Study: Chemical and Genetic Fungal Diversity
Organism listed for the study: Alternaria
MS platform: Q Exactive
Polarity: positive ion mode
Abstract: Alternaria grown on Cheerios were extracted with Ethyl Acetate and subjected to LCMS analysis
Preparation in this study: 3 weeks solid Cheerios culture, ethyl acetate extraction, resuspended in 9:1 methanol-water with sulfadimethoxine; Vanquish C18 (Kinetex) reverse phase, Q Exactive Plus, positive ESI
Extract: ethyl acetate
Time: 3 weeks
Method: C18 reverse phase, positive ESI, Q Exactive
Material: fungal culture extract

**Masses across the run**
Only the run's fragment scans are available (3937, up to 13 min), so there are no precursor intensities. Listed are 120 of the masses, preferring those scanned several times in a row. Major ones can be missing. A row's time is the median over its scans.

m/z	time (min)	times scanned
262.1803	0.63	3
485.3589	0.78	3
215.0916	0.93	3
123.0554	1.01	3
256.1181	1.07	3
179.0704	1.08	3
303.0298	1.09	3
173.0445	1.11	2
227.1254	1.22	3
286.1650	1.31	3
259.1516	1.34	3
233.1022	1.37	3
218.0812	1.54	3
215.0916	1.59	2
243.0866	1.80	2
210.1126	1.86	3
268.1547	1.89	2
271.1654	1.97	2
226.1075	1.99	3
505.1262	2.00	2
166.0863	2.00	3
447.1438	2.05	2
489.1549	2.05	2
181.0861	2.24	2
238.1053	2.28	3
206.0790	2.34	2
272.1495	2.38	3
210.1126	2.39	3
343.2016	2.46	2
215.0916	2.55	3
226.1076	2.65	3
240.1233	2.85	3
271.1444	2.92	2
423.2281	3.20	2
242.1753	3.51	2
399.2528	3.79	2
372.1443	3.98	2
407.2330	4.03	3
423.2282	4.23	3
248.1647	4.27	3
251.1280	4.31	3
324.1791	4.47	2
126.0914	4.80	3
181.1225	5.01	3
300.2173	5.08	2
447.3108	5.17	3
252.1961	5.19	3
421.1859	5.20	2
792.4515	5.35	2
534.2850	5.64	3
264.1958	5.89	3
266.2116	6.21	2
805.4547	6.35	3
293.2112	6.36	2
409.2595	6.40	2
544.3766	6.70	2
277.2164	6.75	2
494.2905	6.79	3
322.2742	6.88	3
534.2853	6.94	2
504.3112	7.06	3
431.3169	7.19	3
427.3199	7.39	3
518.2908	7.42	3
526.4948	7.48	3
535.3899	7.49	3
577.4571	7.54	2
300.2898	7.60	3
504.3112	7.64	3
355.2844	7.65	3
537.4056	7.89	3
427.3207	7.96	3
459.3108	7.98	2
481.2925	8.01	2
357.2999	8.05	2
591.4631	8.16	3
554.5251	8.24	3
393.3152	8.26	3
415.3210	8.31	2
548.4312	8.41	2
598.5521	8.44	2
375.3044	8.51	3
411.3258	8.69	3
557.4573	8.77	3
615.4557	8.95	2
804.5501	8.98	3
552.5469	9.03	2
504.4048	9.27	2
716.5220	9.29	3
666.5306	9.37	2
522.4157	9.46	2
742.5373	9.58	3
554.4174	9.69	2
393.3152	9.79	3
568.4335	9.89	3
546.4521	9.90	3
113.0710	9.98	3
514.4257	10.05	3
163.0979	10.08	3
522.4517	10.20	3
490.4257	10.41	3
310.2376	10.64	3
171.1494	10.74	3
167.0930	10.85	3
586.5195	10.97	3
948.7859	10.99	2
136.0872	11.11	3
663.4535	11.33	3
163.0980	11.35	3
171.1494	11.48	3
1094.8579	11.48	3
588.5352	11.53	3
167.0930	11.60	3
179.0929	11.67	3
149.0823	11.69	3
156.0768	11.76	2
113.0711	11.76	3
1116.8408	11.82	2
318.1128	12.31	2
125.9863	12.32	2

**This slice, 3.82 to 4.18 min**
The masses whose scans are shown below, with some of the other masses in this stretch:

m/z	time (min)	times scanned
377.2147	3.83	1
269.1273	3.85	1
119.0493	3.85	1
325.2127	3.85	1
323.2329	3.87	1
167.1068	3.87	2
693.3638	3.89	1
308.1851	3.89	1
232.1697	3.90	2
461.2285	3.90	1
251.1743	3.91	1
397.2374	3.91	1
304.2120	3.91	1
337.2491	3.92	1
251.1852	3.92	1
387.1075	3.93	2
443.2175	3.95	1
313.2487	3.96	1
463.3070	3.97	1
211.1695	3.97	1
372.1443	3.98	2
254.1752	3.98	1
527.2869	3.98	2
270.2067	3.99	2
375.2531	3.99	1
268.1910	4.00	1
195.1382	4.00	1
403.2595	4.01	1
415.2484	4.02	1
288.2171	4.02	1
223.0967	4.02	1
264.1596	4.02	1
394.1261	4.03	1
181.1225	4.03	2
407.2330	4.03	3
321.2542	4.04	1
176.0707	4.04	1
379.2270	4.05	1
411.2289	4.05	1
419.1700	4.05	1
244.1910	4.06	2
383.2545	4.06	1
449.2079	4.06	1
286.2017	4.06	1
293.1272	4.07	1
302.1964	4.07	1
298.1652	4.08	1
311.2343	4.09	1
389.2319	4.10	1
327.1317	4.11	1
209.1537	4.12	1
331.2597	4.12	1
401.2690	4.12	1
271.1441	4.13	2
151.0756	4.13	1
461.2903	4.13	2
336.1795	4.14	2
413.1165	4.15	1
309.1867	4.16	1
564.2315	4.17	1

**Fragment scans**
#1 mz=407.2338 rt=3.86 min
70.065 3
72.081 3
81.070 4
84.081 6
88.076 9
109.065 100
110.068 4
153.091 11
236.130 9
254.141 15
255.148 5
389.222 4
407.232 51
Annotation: C25H31N2O3+; most likely C25H30N2O3 as [M+H]+. No structure assigned. Estimated probability 0.75.
Annotated peaks: 84.081 C5H10N+ | 88.076 C4H10NO+ | 109.065 C7H9O+ | 153.091 C9H13O2+ | 254.141 C16H18N2O+• | 389.222 C25H29N2O2+ | 407.232 precursor

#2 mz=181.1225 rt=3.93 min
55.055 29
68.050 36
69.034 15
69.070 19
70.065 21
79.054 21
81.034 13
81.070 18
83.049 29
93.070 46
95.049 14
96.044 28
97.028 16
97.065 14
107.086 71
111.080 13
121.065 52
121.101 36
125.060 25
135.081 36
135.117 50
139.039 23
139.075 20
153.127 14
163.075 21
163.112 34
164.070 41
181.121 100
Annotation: Precursor loses H2O to 163.112, CH2O2 to 135.117, C2H6O to 135.081, C2H4O2 to 121.101. Low-mass fragments fit 163.112 C11H15O+, 153.127 C10H17O+, 139.075 C8H11O2+, 135.117 C10H15+, 135.081 C9H11O+, 125.060 C7H9O2+, 121.101 C9H13+, 121.065 C8H9O+, 111.080 C7H11O+, 107.086 C8H11+, 97.065 C6H9O+, 97.028 C5H5O2+, 95.049 C6H7O+, 93.070 C7H9+, 83.049 C5H7O+, 81.070 C6H9+, 81.034 C5H5O+, 79.054 C6H7+, 69.070 C5H9+, 69.034 C4H5O+, 55.055 C4H7+.

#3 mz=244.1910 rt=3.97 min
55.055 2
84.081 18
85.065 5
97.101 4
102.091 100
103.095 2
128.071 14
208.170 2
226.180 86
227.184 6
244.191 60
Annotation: C13H26NO3+; most likely C13H25NO3 as [M+H]+. No structure assigned. Estimated probability 0.98.
Annotated peaks: 84.081 C5H10N+ | 85.065 C5H9O+ | 102.091 C5H12NO+ | 128.071 C6H10NO2+ | 226.180 C13H24NO2+ | 244.191 precursor
Structure candidates for C13H25NO3 [M+H]+, most likely first: CCCCCC(O)CC(=O)N1CCCC1CO (in silico): 16% | not listed: 84%

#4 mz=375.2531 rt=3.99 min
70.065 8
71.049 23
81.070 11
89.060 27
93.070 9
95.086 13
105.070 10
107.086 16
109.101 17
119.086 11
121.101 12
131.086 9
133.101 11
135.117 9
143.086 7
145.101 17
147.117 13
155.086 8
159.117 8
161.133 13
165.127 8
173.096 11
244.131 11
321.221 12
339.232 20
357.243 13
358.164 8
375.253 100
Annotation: Precursor loses H2O to 357.243, 2 H2O to 339.232, 3 H2O to 321.221. Low-mass fragments fit 165.127 C11H17O+, 161.133 C12H17+, 159.117 C12H15+, 155.086 C12H11+, 147.117 C11H15+, 145.101 C11H13+, 143.086 C11H11+, 135.117 C10H15+, 133.101 C10H13+, 131.086 C10H11+, 121.101 C9H13+, 119.086 C9H11+, 109.101 C8H13+, 107.086 C8H11+, 105.070 C8H9+, 95.086 C7H11+, 93.070 C7H9+, 89.060 C4H9O2+, 81.070 C6H9+, 71.049 C4H7O+, 70.065 C4H8N+.

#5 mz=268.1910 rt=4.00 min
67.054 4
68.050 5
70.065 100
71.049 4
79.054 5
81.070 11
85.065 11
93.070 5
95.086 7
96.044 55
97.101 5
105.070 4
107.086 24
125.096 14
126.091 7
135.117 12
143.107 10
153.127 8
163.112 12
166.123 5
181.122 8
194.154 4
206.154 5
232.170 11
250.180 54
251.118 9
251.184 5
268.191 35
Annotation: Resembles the [M+H]+ spectrum of *N1C=CCC1 with * = one 11:1;O3 acyl chain (m/z 284.1856); the precursor differs by -O. Ion C15H26NO3+, neutral C15H25NO3. The formula is firmer than the structure.
Annotated peaks: 67.054 C5H7+ | 68.050 C4H6N+ | 70.065 C4H8N+ | 71.049 C4H7O+ | 79.054 C6H7+ | 81.070 C6H9+ | 93.070 C7H9+ | 95.086 C7H11+ | 96.044 C5H6NO+ | 105.070 C8H9+ | 107.086 C8H11+ | 125.096 C8H13O+ | 126.091 C7H12NO+ | 143.107 C8H15O2+ | 163.112 C11H15O+ | 181.122 C11H17O2+ | 206.154 C13H20NO+ | 232.170 C15H22NO+ | 250.180 C15H24NO2+ | 268.191 precursor

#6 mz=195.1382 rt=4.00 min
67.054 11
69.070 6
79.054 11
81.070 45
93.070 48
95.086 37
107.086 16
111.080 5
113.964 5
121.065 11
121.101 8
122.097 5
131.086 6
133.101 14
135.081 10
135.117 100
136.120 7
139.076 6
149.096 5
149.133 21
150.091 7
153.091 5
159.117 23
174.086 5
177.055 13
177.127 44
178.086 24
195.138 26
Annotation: Composition C12H19O2+; not identified further. Estimated probability 1.00.
Annotated peaks: 67.054 C5H7+ | 69.070 C5H9+ | 79.054 C6H7+ | 81.070 C6H9+ | 93.070 C7H9+ | 95.086 C7H11+ | 107.086 C8H11+ | 111.080 C7H11O+ | 121.065 C8H9O+ | 121.101 C9H13+ | 131.086 C10H11+ | 133.101 C10H13+ | 135.081 C9H11O+ | 135.117 C10H15+ | 139.076 C8H11O2+ | 149.096 C10H13O+ | 149.133 C11H17+ | 153.091 C9H13O2+ | 159.117 C12H15+ | 177.127 C12H17O+ | 195.138 precursor

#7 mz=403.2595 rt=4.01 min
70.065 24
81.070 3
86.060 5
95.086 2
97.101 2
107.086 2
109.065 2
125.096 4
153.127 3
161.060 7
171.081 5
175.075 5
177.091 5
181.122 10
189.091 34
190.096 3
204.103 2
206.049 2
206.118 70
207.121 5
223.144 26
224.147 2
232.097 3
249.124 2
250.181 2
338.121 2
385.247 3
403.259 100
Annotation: C23H35N2O4+; most likely C23H34N2O4 as [M+H]+. No structure assigned. Estimated probability 0.83.
Annotated peaks: 70.065 C4H8N+ | 81.070 C6H9+ | 86.060 C4H8NO+ | 125.096 C8H13O+ | 153.127 C10H17O+ | 161.060 C10H9O2+ | 171.081 C12H11O+ | 175.075 C11H11O2+ | 177.091 C11H13O2+ | 181.122 C11H17O2+ | 189.091 C12H13O2+ | 206.118 C12H16NO2+ | 223.144 C12H19N2O2+ | 232.097 C13H14NO3+ | 403.259 precursor

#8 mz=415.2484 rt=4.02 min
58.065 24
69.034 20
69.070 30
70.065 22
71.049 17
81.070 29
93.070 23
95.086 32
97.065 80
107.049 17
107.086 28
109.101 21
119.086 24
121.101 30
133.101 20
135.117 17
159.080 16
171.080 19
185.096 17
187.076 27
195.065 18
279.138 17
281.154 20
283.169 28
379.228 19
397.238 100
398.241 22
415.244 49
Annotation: Formula only (level 4): ion C25H35O5+; adduct uncertain.
Annotated peaks: 69.034 C4H5O+ | 69.070 C5H9+ | 71.049 C4H7O+ | 81.070 C6H9+ | 93.070 C7H9+ | 95.086 C7H11+ | 97.065 C6H9O+ | 107.049 C7H7O+ | 107.086 C8H11+ | 109.101 C8H13+ | 119.086 C9H11+ | 121.101 C9H13+ | 133.101 C10H13+ | 135.117 C10H15+ | 159.080 C11H11O+ | 171.080 C12H11O+ | 185.096 C13H13O+ | 187.076 C12H11O2+ | 195.065 C10H11O4+ | 281.154 C19H21O2+ | 283.169 C19H23O2+ | 379.228 C25H31O3+ | 397.238 C25H33O4+ | 415.244 precursor

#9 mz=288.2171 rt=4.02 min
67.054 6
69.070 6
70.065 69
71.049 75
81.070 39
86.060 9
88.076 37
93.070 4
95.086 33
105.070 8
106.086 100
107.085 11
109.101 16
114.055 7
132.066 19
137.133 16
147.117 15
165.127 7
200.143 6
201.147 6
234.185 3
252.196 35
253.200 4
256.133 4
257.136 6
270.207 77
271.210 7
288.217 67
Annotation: Composition C15H30NO4+; not identified further. Estimated probability 1.00.
Annotated peaks: 67.054 C5H7+ | 69.070 C5H9+ | 70.065 C4H8N+ | 71.049 C4H7O+ | 81.070 C6H9+ | 86.060 C4H8NO+ | 88.076 C4H10NO+ | 95.086 C7H11+ | 105.070 C8H9+ | 106.086 C4H12NO2+ | 107.085 C8H11+ | 109.101 C8H13+ | 114.055 C5H8NO2+ | 132.066 C5H10NO3+ | 137.133 C10H17+ | 147.117 C11H15+ | 200.143 C14H18N+ | 252.196 C15H26NO2+ | 270.207 C15H28NO3+ | 288.217 precursor

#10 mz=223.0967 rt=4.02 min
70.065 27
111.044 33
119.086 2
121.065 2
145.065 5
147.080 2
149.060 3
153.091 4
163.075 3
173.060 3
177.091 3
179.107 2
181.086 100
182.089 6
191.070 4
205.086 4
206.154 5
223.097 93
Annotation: Precursor ion composition C12H15O4+; no structure assigned.
Annotated peaks: 111.044 C6H7O2+ | 145.065 C10H9O+ | 153.091 C9H13O2+ | 181.086 C10H13O3+ | 223.097 precursor

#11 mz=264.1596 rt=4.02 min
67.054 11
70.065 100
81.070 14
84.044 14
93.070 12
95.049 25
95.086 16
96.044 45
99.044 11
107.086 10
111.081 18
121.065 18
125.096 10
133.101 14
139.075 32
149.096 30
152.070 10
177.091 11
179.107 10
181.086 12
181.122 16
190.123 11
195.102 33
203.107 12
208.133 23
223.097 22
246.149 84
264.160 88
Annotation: Composition C15H22NO3+; not identified further. Estimated probability 0.99.
Annotated peaks: 67.054 C5H7+ | 70.065 C4H8N+ | 81.070 C6H9+ | 84.044 C4H6NO+ | 93.070 C7H9+ | 95.049 C6H7O+ | 95.086 C7H11+ | 96.044 C5H6NO+ | 99.044 C5H7O2+ | 107.086 C8H11+ | 111.081 C7H11O+ | 121.065 C8H9O+ | 125.096 C8H13O+ | 133.101 C10H13+ | 139.075 C8H11O2+ | 149.096 C10H13O+ | 152.070 C8H10NO2+ | 177.091 C11H13O2+ | 179.107 C11H15O2+ | 181.086 C10H13O3+ | 181.122 C11H17O2+ | 190.123 C12H16NO+ | 195.102 C11H15O3+ | 203.107 C13H15O2+ | 208.133 C12H18NO2+ | 246.149 C15H20NO2+ | 264.160 precursor

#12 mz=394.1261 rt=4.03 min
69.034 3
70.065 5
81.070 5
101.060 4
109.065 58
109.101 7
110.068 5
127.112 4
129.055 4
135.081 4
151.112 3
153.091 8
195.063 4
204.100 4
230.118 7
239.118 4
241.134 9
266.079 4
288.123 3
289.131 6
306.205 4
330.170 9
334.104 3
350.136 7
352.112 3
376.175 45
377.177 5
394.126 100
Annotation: C20H21NNaO6+; most likely C20H21NO6 as [M+Na]+. No structure assigned. Another ion of the same compound would help confirm this. Estimated probability 0.91.
Annotated peaks: 69.034 C4H5O+ | 70.065 C4H8N+ | 81.070 C6H9+ | 101.060 C5H9O2+ | 109.065 C7H9O+ | 109.101 C8H13+ | 127.112 C8H15O+ | 129.055 C6H9O3+ | 135.081 C9H11O+ | 151.112 C10H15O+ | 153.091 C9H13O2+ | 195.063 C8H12NaO4+ | 204.100 C10H15NNaO2+ | 230.118 C14H16NO2+ | 266.079 C14H13NNaO3+ | 288.123 C16H18NO4+ | 334.104 C18H17NNaO4+ | 350.136 C19H21NNaO4+ | 394.126 precursor

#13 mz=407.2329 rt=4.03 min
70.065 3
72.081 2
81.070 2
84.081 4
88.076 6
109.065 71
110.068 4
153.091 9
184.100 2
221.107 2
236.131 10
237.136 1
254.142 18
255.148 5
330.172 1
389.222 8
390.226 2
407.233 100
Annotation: Composition C25H31N2O3+; not identified further. Estimated probability 0.93.
Annotated peaks: 84.081 C5H10N+ | 88.076 C4H10NO+ | 109.065 C7H9O+ | 153.091 C9H13O2+ | 236.131 C16H16N2+• | 254.142 C16H18N2O+• | 389.222 C25H29N2O2+ | 407.233 precursor

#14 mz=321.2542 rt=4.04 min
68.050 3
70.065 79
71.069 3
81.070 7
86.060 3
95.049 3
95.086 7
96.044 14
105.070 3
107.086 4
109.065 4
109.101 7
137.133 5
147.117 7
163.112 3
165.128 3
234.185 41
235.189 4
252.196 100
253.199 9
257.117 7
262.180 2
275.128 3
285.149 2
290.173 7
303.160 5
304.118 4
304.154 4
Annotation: C19H33N2O2+; most likely C19H32N2O2 as [M+H]+. No structure assigned. Estimated probability 0.74.
Annotated peaks: 70.065 C4H8N+ | 81.070 C6H9+ | 95.086 C7H11+ | 96.044 C5H6NO+ | 107.086 C8H11+ | 109.101 C8H13+ | 137.133 C10H17+ | 147.117 C11H15+ | 234.185 C15H24NO+ | 252.196 C15H26NO2+

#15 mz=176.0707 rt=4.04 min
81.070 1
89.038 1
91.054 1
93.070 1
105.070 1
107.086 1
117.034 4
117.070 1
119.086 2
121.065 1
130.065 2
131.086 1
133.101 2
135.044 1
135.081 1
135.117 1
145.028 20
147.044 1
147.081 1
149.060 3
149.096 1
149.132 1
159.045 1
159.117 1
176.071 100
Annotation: Likely Ferulamide, COc1cc(C=CC(N)=O)ccc1O or a close isomer (C10H11NO3, [M+H-H2O]+). Estimated probability 0.74.
Annotated peaks: 91.054 C7H7+ | 93.070 C7H9+ | 105.070 C8H9+ | 117.034 C8H5O+ | 130.065 C9H8N+ | 135.044 C8H7O2+ | 145.028 C9H5O2+ | 149.060 C9H9O2+ | 176.071 precursor
Structure candidates for C10H11NO3 [M+H-H2O]+, most likely first: Ferulamide, COc1cc(C=CC(N)=O)ccc1O: 13% | not listed: 87%

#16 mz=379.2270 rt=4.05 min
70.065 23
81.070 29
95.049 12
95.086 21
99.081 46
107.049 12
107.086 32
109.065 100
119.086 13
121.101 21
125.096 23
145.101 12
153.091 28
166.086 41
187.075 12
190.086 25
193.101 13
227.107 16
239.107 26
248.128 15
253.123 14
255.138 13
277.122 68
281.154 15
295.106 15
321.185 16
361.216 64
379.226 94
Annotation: Precursor loses H2O to 361.216. Low-mass fragments fit 166.086 C9H12NO2+, 145.101 C11H13+, 125.096 C8H13O+, 121.101 C9H13+, 119.086 C9H11+, 109.065 C7H9O+, 107.086 C8H11+, 107.049 C7H7O+, 99.081 C6H11O+, 95.086 C7H11+, 95.049 C6H7O+, 81.070 C6H9+, 70.065 C4H8N+.

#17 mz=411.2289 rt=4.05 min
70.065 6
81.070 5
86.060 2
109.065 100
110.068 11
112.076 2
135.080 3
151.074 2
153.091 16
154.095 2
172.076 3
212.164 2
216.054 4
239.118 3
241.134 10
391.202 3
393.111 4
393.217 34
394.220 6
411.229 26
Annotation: Precursor loses H2O to 393.217. Low-mass fragments fit 153.091 C9H13O2+, 109.065 C7H9O+, 81.070 C6H9+, 70.065 C4H8N+. Ranked ion formulas (unconfirmed): C24H31N2O4+, score 0.34.

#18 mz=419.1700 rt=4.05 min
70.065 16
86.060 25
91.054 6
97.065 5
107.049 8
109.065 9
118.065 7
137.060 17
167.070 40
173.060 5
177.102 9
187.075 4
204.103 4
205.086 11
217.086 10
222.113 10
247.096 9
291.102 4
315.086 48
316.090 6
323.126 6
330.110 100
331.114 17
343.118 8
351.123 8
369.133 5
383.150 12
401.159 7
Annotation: Precursor loses 2 H2O to 383.150. Low-mass fragments fit 137.060 C8H9O2+, 118.065 C8H8N+, 109.065 C7H9O+, 107.049 C7H7O+, 97.065 C6H9O+, 91.054 C7H7+, 86.060 C4H8NO+, 70.065 C4H8N+.

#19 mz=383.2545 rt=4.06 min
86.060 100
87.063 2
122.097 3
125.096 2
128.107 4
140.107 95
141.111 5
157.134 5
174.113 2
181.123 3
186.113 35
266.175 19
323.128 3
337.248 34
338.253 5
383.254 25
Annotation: C20H35N2O5+; most likely C20H34N2O5 as [M+H]+. No structure assigned. Estimated probability 0.88.
Annotated peaks: 86.060 C4H8NO+ | 140.107 C8H14NO+ | 157.134 C8H17N2O+ | 186.113 C9H16NO3+ | 266.175 C15H24NO3+ | 337.248 C19H33N2O3+ | 383.254 precursor

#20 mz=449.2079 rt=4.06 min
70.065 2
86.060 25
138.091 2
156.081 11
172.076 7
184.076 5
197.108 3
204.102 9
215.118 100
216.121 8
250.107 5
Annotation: Low-mass fragments fit 156.081 C11H10N+, 86.060 C4H8NO+. Ranked ion formulas (unconfirmed): C26H29N2O5+, score 0.22.

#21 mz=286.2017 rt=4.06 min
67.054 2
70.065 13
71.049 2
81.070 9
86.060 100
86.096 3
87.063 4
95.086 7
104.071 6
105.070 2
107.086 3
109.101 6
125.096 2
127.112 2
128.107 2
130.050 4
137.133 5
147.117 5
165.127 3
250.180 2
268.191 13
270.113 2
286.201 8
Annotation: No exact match. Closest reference: 3-hydroxynonanoyl GABA, CCCCCCC(O)CC(=O)NCCCC(=O)O ([M+H]+ 260.1856), shifted by +26.0157 (+C2H2). Formula C15H27NO4, [M+H]+. The formula is firmer than the structure.
Annotated peaks: 67.054 C5H7+ | 81.070 C6H9+ | 86.060 C4H8NO+ | 95.086 C7H11+ | 104.071 C4H10NO2+ | 105.070 C8H9+ | 107.086 C8H11+ | 130.050 C5H8NO3+ | 137.133 C10H17+ | 147.117 C11H15+ | 165.127 C11H17O+ | 250.180 C15H24NO2+ | 268.191 C15H26NO3+ | 286.201 precursor

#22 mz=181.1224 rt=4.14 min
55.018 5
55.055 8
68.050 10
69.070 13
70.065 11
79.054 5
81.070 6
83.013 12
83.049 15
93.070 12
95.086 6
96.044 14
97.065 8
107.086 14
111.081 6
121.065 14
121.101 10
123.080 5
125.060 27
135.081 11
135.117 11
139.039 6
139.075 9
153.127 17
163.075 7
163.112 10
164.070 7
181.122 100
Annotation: Precursor loses CO to 153.127, CH2O2 to 135.117, C2H6O to 135.081, C4H8 to 125.060. Low-mass fragments fit 163.112 C11H15O+, 153.127 C10H17O+, 139.075 C8H11O2+, 135.117 C10H15+, 135.081 C9H11O+, 125.060 C7H9O2+, 123.080 C8H11O+, 121.101 C9H13+, 121.065 C8H9O+, 111.081 C7H11O+, 107.086 C8H11+, 97.065 C6H9O+, 95.086 C7H11+, 93.070 C7H9+, 83.049 C5H7O+, 83.013 C4H3O2+, 81.070 C6H9+, 79.054 C6H7+, 69.070 C5H9+, 55.055 C4H7+, 55.018 C3H3O+.

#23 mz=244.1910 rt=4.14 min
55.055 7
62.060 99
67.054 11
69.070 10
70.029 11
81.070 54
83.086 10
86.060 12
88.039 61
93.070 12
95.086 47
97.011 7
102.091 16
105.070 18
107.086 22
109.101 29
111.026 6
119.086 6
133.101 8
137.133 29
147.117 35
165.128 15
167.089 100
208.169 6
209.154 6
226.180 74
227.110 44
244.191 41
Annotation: C13H26NO3+; most likely C13H25NO3 as [M+H]+. No structure assigned. Estimated probability 0.78.
Annotated peaks: 55.055 C4H7+ | 62.060 C2H8NO+ | 67.054 C5H7+ | 69.070 C5H9+ | 70.029 C3H4NO+ | 81.070 C6H9+ | 83.086 C6H11+ | 86.060 C4H8NO+ | 88.039 C3H6NO2+ | 93.070 C7H9+ | 95.086 C7H11+ | 102.091 C5H12NO+ | 105.070 C8H9+ | 107.086 C8H11+ | 109.101 C8H13+ | 119.086 C9H11+ | 133.101 C10H13+ | 137.133 C10H17+ | 147.117 C11H15+ | 165.128 C11H17O+ | 208.169 C13H22NO+ | 209.154 C13H21O2+ | 226.180 C13H24NO2+ | 244.191 precursor

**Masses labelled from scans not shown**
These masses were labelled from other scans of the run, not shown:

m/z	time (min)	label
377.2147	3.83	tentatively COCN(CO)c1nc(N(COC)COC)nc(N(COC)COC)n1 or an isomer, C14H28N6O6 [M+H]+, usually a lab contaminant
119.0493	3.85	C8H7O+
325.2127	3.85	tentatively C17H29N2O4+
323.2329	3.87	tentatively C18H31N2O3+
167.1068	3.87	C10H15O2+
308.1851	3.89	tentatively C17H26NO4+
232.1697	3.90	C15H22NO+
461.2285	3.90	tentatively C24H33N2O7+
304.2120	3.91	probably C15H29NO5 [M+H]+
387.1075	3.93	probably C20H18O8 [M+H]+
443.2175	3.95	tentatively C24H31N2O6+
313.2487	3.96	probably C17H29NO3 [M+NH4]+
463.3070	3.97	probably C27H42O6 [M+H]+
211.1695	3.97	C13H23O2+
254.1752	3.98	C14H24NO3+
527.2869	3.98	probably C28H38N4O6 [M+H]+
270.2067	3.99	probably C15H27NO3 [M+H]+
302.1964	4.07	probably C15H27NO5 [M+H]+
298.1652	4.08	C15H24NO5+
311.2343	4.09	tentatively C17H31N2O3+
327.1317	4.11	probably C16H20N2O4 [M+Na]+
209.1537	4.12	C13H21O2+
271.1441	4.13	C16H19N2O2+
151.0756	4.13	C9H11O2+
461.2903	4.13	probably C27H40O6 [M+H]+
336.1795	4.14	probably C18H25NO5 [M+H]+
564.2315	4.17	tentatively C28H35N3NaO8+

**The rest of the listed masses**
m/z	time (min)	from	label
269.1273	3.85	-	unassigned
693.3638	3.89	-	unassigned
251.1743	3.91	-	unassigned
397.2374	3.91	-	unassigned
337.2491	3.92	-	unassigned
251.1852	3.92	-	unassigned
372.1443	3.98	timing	probably [M+H]+ of the molecule that gives 394.1261 (C20H21NO6)
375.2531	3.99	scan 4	unassigned
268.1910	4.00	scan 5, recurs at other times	probably C15H25NO3 [M+H]+ (perhaps background, or a peak's tail)
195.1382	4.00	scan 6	C12H19O2+
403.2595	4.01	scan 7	probably C23H34N2O4 [M+H]+
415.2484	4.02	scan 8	C25H35O5+
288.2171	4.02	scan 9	C15H30NO4+
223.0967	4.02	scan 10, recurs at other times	C12H15O4+ (perhaps background, or a peak's tail)
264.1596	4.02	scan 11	C15H22NO3+
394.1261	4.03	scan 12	probably C20H21NO6 [M+Na]+
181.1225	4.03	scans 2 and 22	unassigned
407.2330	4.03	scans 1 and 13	probably C25H30N2O3 [M+H]+
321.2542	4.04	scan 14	probably C19H32N2O2 [M+H]+
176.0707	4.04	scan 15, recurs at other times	likely Ferulamide or an isomer, C10H11NO3 [M+H-H2O]+ (perhaps background, or a peak's tail)
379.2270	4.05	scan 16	unassigned
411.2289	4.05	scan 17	unassigned
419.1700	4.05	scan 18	unassigned
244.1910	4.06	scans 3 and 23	probably C13H25NO3 [M+H]+
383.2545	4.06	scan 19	probably C20H34N2O5 [M+H]+
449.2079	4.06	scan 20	unassigned
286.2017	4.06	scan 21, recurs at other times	probably C15H27NO4 [M+H]+ (perhaps background, or a peak's tail)
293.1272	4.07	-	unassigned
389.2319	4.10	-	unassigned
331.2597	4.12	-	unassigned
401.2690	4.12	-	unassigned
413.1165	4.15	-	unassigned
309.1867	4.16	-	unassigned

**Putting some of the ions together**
- At 4.03 min, 2 masses probably come from one molecule, C20H21NO6: 394.1261 [M+Na]+ and 372.1443 [M+H]+.